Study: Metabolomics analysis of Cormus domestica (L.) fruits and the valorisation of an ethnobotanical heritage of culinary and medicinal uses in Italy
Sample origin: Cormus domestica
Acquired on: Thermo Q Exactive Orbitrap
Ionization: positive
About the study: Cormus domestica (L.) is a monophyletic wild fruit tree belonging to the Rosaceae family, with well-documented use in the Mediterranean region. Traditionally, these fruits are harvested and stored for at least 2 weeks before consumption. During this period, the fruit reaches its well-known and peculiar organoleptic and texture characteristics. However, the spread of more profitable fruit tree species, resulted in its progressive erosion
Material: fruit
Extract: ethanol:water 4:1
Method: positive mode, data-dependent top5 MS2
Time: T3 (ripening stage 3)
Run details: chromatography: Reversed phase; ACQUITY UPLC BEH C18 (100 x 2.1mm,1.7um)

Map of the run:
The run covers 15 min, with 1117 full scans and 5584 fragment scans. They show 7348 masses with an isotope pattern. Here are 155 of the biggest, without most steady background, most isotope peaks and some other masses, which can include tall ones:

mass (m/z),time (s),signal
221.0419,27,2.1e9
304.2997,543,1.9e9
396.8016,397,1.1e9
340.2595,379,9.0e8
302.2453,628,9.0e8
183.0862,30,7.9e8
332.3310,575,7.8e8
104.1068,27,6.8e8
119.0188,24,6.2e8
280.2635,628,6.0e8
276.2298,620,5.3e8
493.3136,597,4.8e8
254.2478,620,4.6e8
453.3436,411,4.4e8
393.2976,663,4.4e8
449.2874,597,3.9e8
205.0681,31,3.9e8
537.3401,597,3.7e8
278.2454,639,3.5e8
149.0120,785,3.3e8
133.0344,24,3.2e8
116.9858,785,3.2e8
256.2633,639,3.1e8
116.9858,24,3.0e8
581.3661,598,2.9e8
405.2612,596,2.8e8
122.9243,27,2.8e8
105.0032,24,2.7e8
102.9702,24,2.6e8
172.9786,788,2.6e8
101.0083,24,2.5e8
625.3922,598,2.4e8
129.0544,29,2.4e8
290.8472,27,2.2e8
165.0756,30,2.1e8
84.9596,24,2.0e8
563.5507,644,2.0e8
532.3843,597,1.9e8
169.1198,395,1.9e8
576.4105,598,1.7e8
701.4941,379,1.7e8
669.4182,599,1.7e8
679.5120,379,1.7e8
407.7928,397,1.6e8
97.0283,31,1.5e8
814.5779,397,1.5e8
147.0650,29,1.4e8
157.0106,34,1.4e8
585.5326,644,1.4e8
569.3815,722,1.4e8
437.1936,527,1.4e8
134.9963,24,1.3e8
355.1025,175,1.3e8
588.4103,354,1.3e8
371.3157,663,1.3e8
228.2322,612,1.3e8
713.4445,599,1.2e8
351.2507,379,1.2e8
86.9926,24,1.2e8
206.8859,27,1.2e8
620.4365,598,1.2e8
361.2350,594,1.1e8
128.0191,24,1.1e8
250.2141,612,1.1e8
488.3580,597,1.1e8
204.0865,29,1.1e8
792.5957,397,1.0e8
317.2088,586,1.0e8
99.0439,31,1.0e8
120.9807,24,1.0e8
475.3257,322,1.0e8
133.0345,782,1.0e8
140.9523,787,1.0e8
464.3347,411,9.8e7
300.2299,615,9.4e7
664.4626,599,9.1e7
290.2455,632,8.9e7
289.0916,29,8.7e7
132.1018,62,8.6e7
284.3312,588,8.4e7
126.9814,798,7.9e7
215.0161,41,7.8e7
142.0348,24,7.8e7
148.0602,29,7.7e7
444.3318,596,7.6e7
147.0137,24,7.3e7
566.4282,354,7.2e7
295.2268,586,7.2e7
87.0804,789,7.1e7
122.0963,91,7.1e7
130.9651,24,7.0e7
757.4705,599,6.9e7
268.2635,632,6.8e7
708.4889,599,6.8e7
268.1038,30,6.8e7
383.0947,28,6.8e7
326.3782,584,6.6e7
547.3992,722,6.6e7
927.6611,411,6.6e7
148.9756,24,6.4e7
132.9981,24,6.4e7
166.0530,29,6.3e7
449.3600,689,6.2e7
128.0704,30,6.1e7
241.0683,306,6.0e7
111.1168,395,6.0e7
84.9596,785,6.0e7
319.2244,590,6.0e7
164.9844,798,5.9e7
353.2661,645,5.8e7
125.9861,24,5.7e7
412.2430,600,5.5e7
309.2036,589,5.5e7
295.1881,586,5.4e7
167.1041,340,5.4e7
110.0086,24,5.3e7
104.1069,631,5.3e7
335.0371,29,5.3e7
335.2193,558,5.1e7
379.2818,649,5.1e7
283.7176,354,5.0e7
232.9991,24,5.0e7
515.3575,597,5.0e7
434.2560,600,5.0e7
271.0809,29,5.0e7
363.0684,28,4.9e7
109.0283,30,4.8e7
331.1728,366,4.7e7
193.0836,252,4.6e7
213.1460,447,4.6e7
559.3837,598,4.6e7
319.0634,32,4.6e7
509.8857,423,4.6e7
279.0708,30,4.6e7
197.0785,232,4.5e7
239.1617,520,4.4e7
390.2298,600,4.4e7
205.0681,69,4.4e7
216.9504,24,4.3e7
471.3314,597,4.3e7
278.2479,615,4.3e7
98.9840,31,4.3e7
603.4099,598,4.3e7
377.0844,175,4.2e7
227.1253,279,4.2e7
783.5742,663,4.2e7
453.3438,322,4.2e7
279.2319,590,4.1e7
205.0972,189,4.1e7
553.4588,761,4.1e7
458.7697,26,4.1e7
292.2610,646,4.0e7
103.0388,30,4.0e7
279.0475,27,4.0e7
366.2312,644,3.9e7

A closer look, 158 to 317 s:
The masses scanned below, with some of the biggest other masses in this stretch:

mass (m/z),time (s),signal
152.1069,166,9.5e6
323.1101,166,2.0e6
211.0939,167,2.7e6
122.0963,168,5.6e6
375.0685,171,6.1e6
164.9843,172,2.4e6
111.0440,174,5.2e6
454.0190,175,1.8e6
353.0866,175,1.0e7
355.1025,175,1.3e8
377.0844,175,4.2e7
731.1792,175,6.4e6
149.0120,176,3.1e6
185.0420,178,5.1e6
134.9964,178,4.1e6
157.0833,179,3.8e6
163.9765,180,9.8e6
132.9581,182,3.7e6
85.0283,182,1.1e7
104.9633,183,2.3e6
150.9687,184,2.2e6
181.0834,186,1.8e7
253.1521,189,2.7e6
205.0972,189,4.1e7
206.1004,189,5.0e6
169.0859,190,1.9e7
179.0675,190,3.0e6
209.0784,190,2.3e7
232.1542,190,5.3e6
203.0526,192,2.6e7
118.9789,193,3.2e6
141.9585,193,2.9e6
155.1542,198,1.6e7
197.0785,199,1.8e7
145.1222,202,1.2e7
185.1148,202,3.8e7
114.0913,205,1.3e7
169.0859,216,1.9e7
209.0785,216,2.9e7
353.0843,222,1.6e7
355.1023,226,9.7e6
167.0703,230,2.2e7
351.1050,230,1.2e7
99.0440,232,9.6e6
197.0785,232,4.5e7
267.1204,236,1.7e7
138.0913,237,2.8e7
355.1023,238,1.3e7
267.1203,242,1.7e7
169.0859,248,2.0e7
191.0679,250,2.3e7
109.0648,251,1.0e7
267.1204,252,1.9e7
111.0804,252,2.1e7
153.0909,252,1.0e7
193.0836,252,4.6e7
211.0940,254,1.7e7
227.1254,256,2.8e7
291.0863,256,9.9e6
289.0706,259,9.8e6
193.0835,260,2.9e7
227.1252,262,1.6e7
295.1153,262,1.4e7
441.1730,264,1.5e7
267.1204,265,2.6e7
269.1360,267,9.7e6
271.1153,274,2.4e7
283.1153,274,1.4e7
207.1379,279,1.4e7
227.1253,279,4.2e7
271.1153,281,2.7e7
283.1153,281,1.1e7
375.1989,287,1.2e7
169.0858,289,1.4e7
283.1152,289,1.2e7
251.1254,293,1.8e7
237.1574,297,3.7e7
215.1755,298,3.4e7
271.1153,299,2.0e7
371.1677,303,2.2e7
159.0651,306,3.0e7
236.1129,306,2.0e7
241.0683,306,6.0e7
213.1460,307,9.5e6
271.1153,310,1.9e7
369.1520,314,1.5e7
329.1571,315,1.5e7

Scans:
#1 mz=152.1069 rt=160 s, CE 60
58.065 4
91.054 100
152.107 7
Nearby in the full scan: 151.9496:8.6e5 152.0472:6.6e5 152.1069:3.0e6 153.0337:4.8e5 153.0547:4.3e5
Composition C9H14NO+; not identified further. (p = 0.99). Likely class: Benzene and substituted derivatives.
Peaks:
  m/z 152.107 precursor
  m/z 91.054 C7H7+
  m/z 58.065 C3H8N+

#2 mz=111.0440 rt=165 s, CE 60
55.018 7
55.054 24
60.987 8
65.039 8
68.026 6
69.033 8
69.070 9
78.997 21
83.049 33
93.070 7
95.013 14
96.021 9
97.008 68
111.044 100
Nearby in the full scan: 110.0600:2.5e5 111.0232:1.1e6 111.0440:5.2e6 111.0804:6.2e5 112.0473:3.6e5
C6H7O2+; most likely C6H6O2 as [M+H]+. No structure assigned.

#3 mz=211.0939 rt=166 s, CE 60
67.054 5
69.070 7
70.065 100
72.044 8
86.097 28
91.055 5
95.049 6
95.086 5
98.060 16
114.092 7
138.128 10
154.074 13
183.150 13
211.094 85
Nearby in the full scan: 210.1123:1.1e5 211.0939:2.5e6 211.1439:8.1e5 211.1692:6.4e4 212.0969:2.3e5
By mass alone: 95.086 C7H11+, 72.044 C3H6NO+, 70.065 C4H8N+, 69.070 C5H9+. Commonly read as 70.065 (proline immonium), though other structures fit. Formula: undetermined. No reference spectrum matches.

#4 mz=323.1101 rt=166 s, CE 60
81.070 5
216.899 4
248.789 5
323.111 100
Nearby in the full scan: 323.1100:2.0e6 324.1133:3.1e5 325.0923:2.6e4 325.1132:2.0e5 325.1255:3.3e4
Composition C14H20NaO7+; not identified further. This ion alone may not settle the call.

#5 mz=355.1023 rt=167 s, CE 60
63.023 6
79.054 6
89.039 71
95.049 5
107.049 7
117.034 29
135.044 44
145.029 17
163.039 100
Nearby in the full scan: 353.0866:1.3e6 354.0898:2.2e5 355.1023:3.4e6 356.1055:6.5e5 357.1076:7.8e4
Putatively Chlorogenic Acid (C16H18O9, [M+H]+): O=C(C=Cc1ccc(O)c(O)c1)OC1CC(O)(C(=O)O)CC(O)C1O Could also be Cryptochlorogenic acid (O=C(C=Cc1ccc(O)c(O)c1)OC1C(O)CC(O)(C(=O)O)CC1O). Belongs to Organic oxygen compounds > Organooxygen compounds.
Peaks:
  m/z 163.039 C9H7O3+
  m/z 145.029 C9H5O2+
  m/z 135.044 C8H7O2+
  m/z 117.034 C8H5O+
  m/z 107.049 C7H7O+
  m/z 95.049 C6H7O+
  m/z 89.039 C7H5+
  m/z 79.054 C6H7+
  m/z 63.023 C5H3+

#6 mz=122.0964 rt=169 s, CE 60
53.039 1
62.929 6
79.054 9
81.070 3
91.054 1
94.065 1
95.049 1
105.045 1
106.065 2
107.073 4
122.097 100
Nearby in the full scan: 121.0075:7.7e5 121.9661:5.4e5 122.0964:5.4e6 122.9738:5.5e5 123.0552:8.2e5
Composition C8H12N+; not identified further. (p = 1.00). Likely class: Pyridines and derivatives.
Peaks:
  m/z 122.097 precursor
  m/z 107.073 C7H9N+•
  m/z 106.065 C7H8N+
  m/z 94.065 C6H8N+
  m/z 91.054 C7H7+
  m/z 81.070 C6H9+
  m/z 79.054 C6H7+
  m/z 53.039 C4H5+

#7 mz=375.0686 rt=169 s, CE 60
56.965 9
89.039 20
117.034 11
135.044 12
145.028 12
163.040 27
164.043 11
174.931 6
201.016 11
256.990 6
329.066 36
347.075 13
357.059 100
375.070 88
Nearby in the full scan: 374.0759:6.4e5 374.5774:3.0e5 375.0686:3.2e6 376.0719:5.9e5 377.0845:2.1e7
C16H16NaO9+; most likely C16H16O9 as [M+Na]+. No structure assigned. (p = 0.89).
Chance of each structure for C16H16O9 [M+Na]+:
  Chlorogenoquinone (Not validated), O=C(C=CC1=CC(=O)C(=O)C=C1)OC1CC(O)(C(=O)O)CC(O)C1O, p=15%
  not listed, p=85%
Peaks:
  m/z 375.070 precursor
  m/z 357.059 C16H14NaO8+
  m/z 347.075 C15H16NaO8+
  m/z 256.990 C7H6NaO9+
  m/z 201.016 C9H6NaO4+
  m/z 163.040 C9H7O3+
  m/z 145.028 C9H5O2+
  m/z 135.044 C8H7O2+
  m/z 117.034 C8H5O+
  m/z 89.039 C7H5+

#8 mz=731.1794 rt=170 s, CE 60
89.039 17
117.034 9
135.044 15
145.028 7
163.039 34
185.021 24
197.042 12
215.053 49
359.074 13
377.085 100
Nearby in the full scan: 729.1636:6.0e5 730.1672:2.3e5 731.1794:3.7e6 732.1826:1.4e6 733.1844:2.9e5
Appears at about the same time as scan 5, and the two masses fit one molecule, C16H18O9, as [M+H]+ there and [2M+Na]+ here. That would make the ion C32H36NaO18+.
Peaks:
  m/z 377.085 C16H18NaO9+
  m/z 359.074 C16H16NaO8+
  m/z 215.053 C7H12NaO6+
  m/z 197.042 C7H10NaO5+
  m/z 185.021 C9H6NaO3+
  m/z 163.039 C9H7O3+
  m/z 145.028 C9H5O2+
  m/z 135.044 C8H7O2+
  m/z 117.034 C8H5O+
  m/z 89.039 C7H5+

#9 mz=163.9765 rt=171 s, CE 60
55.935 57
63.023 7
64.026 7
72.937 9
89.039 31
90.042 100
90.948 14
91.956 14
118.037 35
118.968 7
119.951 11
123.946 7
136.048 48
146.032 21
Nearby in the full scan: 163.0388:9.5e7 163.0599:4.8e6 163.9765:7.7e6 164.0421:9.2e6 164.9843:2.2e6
Likely inorganic or metal-containing ion. (p = 0.80) The spectrum may be mixed.

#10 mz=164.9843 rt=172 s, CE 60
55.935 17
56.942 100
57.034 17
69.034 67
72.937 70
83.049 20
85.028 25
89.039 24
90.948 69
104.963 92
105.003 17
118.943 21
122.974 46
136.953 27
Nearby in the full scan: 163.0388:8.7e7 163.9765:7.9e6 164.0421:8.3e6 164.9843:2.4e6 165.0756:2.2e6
Precursor loses C2H2O to 122.974, C2H4O2 to 104.963. By mass alone: 85.028 C4H5O2+, 69.034 C4H5O+, 57.034 C3H5O+. Formula: undetermined. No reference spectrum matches. The spectrum may be mixed.

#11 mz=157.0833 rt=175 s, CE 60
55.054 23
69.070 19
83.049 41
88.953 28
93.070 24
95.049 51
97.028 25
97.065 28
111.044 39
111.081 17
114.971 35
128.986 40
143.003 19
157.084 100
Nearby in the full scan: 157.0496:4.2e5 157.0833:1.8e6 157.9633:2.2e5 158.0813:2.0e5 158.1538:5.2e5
Best ion formula, uncertain: C6H14NaO3+. This spectrum alone may not be enough to confirm it.

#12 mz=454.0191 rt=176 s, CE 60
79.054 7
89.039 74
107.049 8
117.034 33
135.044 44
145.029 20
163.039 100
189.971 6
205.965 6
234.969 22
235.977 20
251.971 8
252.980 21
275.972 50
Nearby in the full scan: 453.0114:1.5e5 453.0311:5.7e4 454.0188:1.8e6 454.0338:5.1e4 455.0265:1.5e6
By mass alone: 107.049 C7H7O+, 89.039 C7H5+, 79.054 C6H7+. Formula: undetermined. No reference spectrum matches.

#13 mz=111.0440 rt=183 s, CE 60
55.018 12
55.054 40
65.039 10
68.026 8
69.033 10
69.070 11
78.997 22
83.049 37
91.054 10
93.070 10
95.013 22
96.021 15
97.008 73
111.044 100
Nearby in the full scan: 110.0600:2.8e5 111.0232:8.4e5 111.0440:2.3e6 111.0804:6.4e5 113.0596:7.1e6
Composition C6H7O2+; not identified further. (p = 1.00).
Peaks:
  m/z 111.044 precursor
  m/z 96.021 C5H4O2+•
  m/z 95.013 C5H3O2+
  m/z 83.049 C5H7O+
  m/z 69.033 C4H5O+
  m/z 65.039 C5H5+
  m/z 55.054 C4H7+
  m/z 55.018 C3H3O+

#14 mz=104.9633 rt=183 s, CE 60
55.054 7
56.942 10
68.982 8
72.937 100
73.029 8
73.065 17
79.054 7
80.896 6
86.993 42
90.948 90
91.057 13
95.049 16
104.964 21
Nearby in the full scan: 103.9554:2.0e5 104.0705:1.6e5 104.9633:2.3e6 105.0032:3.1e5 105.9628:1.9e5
Likely inorganic or metal-containing ion. (p = 0.80)

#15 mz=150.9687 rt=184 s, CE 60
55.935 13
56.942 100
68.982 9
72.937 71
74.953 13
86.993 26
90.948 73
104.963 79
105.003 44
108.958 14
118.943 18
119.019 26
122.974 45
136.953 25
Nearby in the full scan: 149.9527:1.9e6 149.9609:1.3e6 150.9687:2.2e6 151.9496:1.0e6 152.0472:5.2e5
Reads as iron adduct ion (FeC2H7O4+). (p = 0.97)

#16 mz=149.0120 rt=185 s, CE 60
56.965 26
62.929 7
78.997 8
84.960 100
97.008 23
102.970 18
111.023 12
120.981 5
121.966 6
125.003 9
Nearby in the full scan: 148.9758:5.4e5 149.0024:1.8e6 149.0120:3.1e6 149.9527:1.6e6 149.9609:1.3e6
Reads as calcium adduct ion (CaC3H9O4+). (p = 0.54) The spectrum may be mixed.

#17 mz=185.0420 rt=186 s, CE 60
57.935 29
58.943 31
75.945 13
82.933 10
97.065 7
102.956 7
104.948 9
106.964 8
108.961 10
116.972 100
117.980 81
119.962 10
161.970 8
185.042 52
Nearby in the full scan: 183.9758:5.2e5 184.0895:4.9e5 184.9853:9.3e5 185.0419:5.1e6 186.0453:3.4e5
Composition C6H10NaO5+; not identified further. This ion alone may not settle the call. Much of the strong signal is not assigned to this ion.

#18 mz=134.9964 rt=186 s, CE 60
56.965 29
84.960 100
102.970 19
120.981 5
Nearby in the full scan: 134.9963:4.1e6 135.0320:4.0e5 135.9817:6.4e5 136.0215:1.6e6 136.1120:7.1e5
Reads as calcium adduct ion (CaC2H7O4+). (p = 0.78)

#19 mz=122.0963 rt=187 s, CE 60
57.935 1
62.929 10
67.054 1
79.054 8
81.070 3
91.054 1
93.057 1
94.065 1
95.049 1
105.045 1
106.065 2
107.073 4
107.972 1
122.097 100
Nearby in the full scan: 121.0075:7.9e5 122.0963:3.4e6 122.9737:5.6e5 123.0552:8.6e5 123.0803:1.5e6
C8H12N+; most likely C8H11N as [M+H]+. No structure assigned. (p = 0.80). Likely class: Pyridines and derivatives.
Chance of each structure for C8H11N [M+H]+:
  2,4,6-Trimethylpyridine, Cc1cc(C)nc(C)c1, p=43%
  2,3,6-trimethylpyridine, Cc1ccc(C)c(C)n1, p=4%
  not listed, p=53%
Peaks:
  m/z 122.097 precursor
  m/z 107.073 C7H9N+•
  m/z 106.065 C7H8N+
  m/z 94.065 C6H8N+
  m/z 91.054 C7H7+
  m/z 81.070 C6H9+
  m/z 79.054 C6H7+
  m/z 67.054 C5H7+

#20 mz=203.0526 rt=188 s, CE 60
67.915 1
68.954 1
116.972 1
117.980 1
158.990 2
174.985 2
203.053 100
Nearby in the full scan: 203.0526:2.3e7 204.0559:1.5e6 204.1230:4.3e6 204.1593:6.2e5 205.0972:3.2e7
Composition C6H12NaO6+; not identified further. This scan alone may not settle the call.

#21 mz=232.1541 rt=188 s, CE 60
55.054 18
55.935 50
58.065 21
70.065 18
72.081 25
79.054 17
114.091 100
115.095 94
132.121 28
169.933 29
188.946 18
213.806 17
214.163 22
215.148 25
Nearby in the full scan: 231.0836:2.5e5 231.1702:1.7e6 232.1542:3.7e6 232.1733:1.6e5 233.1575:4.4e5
Composition C11H22NO4+; not identified further. Much of the strong signal is not assigned to this ion.

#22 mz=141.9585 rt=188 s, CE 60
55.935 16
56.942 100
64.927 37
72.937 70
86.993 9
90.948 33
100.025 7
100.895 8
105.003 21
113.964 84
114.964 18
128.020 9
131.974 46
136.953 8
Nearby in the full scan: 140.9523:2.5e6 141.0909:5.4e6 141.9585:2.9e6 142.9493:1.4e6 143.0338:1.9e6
Likely inorganic or metal-containing ion. (p = 0.80)

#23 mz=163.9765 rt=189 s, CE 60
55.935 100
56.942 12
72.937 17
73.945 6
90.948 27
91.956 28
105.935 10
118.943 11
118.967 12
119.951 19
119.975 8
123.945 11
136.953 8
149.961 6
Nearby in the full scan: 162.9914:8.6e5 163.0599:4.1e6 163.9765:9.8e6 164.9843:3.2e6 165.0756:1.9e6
Likely inorganic or metal-containing ion. (p = 0.80)

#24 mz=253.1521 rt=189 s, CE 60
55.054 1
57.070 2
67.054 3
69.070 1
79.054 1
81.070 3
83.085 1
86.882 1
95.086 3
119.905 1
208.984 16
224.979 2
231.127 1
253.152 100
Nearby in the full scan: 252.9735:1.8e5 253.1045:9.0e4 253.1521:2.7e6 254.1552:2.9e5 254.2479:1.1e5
Composition C11H22N2NaO3+; not identified further. This ion alone may not settle the call.

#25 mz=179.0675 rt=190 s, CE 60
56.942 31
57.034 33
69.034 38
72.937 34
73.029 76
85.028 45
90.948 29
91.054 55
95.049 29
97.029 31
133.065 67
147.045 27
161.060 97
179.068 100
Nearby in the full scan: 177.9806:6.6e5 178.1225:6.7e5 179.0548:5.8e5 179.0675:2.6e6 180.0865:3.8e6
By mass alone: 97.029 C5H5O2+, 95.049 C6H7O+, 85.028 C4H5O2+, 73.029 C3H5O2+, 69.034 C4H5O+, 57.034 C3H5O+. Formula: undetermined. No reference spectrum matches.

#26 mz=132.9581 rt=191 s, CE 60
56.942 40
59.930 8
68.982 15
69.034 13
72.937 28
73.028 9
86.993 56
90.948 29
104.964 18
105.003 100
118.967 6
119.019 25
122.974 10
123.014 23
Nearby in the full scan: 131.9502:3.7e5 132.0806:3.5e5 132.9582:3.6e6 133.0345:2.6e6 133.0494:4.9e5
Reads as iron adduct ion (FeC2H5O3+). (p = 0.97) The spectrum may be mixed.

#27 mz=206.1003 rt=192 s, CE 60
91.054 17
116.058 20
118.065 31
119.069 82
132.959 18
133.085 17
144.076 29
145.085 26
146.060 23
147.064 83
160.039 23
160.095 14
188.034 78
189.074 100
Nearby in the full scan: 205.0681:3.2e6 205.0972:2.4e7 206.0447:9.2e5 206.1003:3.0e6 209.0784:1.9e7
Composition C11H13N2O2+; not identified further. What was isolated is the M+1 isotope of that ion.

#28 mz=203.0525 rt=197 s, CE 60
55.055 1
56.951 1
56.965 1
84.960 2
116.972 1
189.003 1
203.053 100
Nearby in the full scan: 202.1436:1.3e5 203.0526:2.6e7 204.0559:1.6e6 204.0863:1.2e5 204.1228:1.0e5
Composition C6H12NaO6+; not identified further. This scan alone may not settle the call.

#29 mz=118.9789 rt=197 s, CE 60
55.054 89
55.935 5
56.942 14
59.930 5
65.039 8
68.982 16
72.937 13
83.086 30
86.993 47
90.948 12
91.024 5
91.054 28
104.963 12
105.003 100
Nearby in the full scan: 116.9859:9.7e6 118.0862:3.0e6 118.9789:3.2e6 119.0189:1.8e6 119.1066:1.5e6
Formula: undetermined. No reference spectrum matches. The spectrum may be mixed.

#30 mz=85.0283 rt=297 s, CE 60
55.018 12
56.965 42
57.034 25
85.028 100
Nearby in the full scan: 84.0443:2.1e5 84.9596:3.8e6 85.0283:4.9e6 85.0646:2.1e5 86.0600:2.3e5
Composition C4H5O2+; not identified further.

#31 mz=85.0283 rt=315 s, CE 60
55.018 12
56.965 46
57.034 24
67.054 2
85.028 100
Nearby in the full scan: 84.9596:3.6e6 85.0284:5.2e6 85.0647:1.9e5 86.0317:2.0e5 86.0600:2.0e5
Composition C4H5O2+; not identified further.

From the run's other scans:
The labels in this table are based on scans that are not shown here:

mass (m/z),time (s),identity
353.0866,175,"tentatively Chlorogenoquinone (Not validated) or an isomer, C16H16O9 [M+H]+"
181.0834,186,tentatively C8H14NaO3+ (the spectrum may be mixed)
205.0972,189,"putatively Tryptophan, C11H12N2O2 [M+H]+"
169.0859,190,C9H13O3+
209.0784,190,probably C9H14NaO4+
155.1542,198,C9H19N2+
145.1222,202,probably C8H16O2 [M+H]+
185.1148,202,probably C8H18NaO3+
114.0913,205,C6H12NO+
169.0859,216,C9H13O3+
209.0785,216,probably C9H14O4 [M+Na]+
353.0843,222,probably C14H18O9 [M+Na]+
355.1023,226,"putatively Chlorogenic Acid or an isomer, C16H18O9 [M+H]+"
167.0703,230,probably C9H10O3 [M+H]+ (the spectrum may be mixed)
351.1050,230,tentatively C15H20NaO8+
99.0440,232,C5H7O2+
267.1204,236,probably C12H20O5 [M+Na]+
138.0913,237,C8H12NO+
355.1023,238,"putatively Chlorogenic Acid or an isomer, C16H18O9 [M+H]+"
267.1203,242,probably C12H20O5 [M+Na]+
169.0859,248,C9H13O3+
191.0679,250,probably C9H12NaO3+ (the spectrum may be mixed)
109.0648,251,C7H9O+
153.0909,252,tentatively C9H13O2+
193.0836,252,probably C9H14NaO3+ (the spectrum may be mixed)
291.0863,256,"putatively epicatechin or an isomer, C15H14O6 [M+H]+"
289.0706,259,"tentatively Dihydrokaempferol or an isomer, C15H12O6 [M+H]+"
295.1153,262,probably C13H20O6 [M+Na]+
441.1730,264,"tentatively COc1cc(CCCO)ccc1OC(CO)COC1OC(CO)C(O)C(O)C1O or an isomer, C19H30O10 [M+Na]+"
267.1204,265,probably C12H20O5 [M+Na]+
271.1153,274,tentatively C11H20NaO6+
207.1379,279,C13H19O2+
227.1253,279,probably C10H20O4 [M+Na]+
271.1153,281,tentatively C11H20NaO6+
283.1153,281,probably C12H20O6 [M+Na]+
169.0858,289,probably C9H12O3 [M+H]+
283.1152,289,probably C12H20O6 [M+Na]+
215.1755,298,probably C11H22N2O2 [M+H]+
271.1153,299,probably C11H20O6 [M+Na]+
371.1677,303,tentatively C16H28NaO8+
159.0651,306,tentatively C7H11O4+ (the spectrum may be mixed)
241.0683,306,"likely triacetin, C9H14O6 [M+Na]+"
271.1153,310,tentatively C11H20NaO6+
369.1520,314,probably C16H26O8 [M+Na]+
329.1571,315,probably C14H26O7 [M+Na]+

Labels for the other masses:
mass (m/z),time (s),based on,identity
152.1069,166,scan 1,C9H14NO+
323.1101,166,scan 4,probably C14H20NaO7+
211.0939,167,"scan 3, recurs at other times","unlabelled (perhaps background, or a peak's tail)"
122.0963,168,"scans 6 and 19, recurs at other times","probably C8H11N [M+H]+ (perhaps background, or a peak's tail)"
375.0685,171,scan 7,probably C16H16O9 [M+Na]+
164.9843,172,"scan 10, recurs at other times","unlabelled (perhaps background, or a peak's tail)"
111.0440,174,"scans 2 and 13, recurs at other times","probably C6H6O2 [M+H]+ (perhaps background, or a peak's tail)"
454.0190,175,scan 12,unlabelled
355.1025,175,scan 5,"putatively Chlorogenic Acid or an isomer, C16H18O9 [M+H]+"
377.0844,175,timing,probably [M+Na]+ of the molecule that gives 355.1025 (putatively Chlorogenic Acid or an isomer)
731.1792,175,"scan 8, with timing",probably [2M+Na]+ of the molecule that gives 355.1025 (putatively Chlorogenic Acid or an isomer)
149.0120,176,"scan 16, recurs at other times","probably a calcium adduct ion (perhaps background, or a peak's tail)"
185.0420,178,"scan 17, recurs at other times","probably C6H10NaO5+ (the spectrum may be mixed) (perhaps background, or a peak's tail)"
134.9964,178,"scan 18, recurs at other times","probably a calcium adduct ion (perhaps background, or a peak's tail)"
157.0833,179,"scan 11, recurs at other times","tentatively C6H14NaO3+ (perhaps background, or a peak's tail)"
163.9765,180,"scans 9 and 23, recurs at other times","probably an inorganic or metal-containing ion (perhaps background, or a peak's tail)"
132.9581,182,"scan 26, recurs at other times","probably an iron adduct ion (perhaps background, or a peak's tail)"
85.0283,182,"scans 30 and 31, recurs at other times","probably C4H5O2+ (perhaps background, or a peak's tail)"
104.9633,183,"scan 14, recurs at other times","probably an inorganic or metal-containing ion (perhaps background, or a peak's tail)"
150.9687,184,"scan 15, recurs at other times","probably an iron adduct ion (perhaps background, or a peak's tail)"
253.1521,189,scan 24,probably C11H22N2NaO3+
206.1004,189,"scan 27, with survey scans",probably an isotope peak of 205.0972
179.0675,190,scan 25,unlabelled
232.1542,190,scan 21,probably C11H22NO4+ (the spectrum may be mixed)
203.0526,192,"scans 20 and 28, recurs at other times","probably C6H12NaO6+ (perhaps background, or a peak's tail)"
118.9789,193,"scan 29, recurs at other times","unlabelled (perhaps background, or a peak's tail)"
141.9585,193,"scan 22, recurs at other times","probably an inorganic or metal-containing ion (perhaps background, or a peak's tail)"
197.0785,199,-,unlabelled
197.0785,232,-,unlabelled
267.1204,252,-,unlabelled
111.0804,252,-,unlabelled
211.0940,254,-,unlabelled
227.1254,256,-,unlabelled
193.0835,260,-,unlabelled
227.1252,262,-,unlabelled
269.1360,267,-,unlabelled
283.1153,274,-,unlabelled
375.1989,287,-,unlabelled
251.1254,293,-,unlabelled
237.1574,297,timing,probably [M+Na]+ of the molecule that gives 215.1755 (C11H22N2O2)
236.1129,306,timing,probably [M+NH4]+ of the molecule that gives 241.0683 (likely triacetin)
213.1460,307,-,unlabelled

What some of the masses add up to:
- At 175 s, 3 masses probably come from one molecule, putatively Chlorogenic Acid or an isomer (C16H18O9): 355.1025 [M+H]+, 377.0844 [M+Na]+ and 731.1792 [2M+Na]+.
- At 298 s, 2 masses probably come from one molecule, C11H22N2O2: 215.1755 [M+H]+ and 237.1574 [M+Na]+.
- At 306 s, 2 masses probably come from one molecule, likely triacetin (C9H14O6): 241.0683 [M+Na]+ and 236.1129 [M+NH4]+.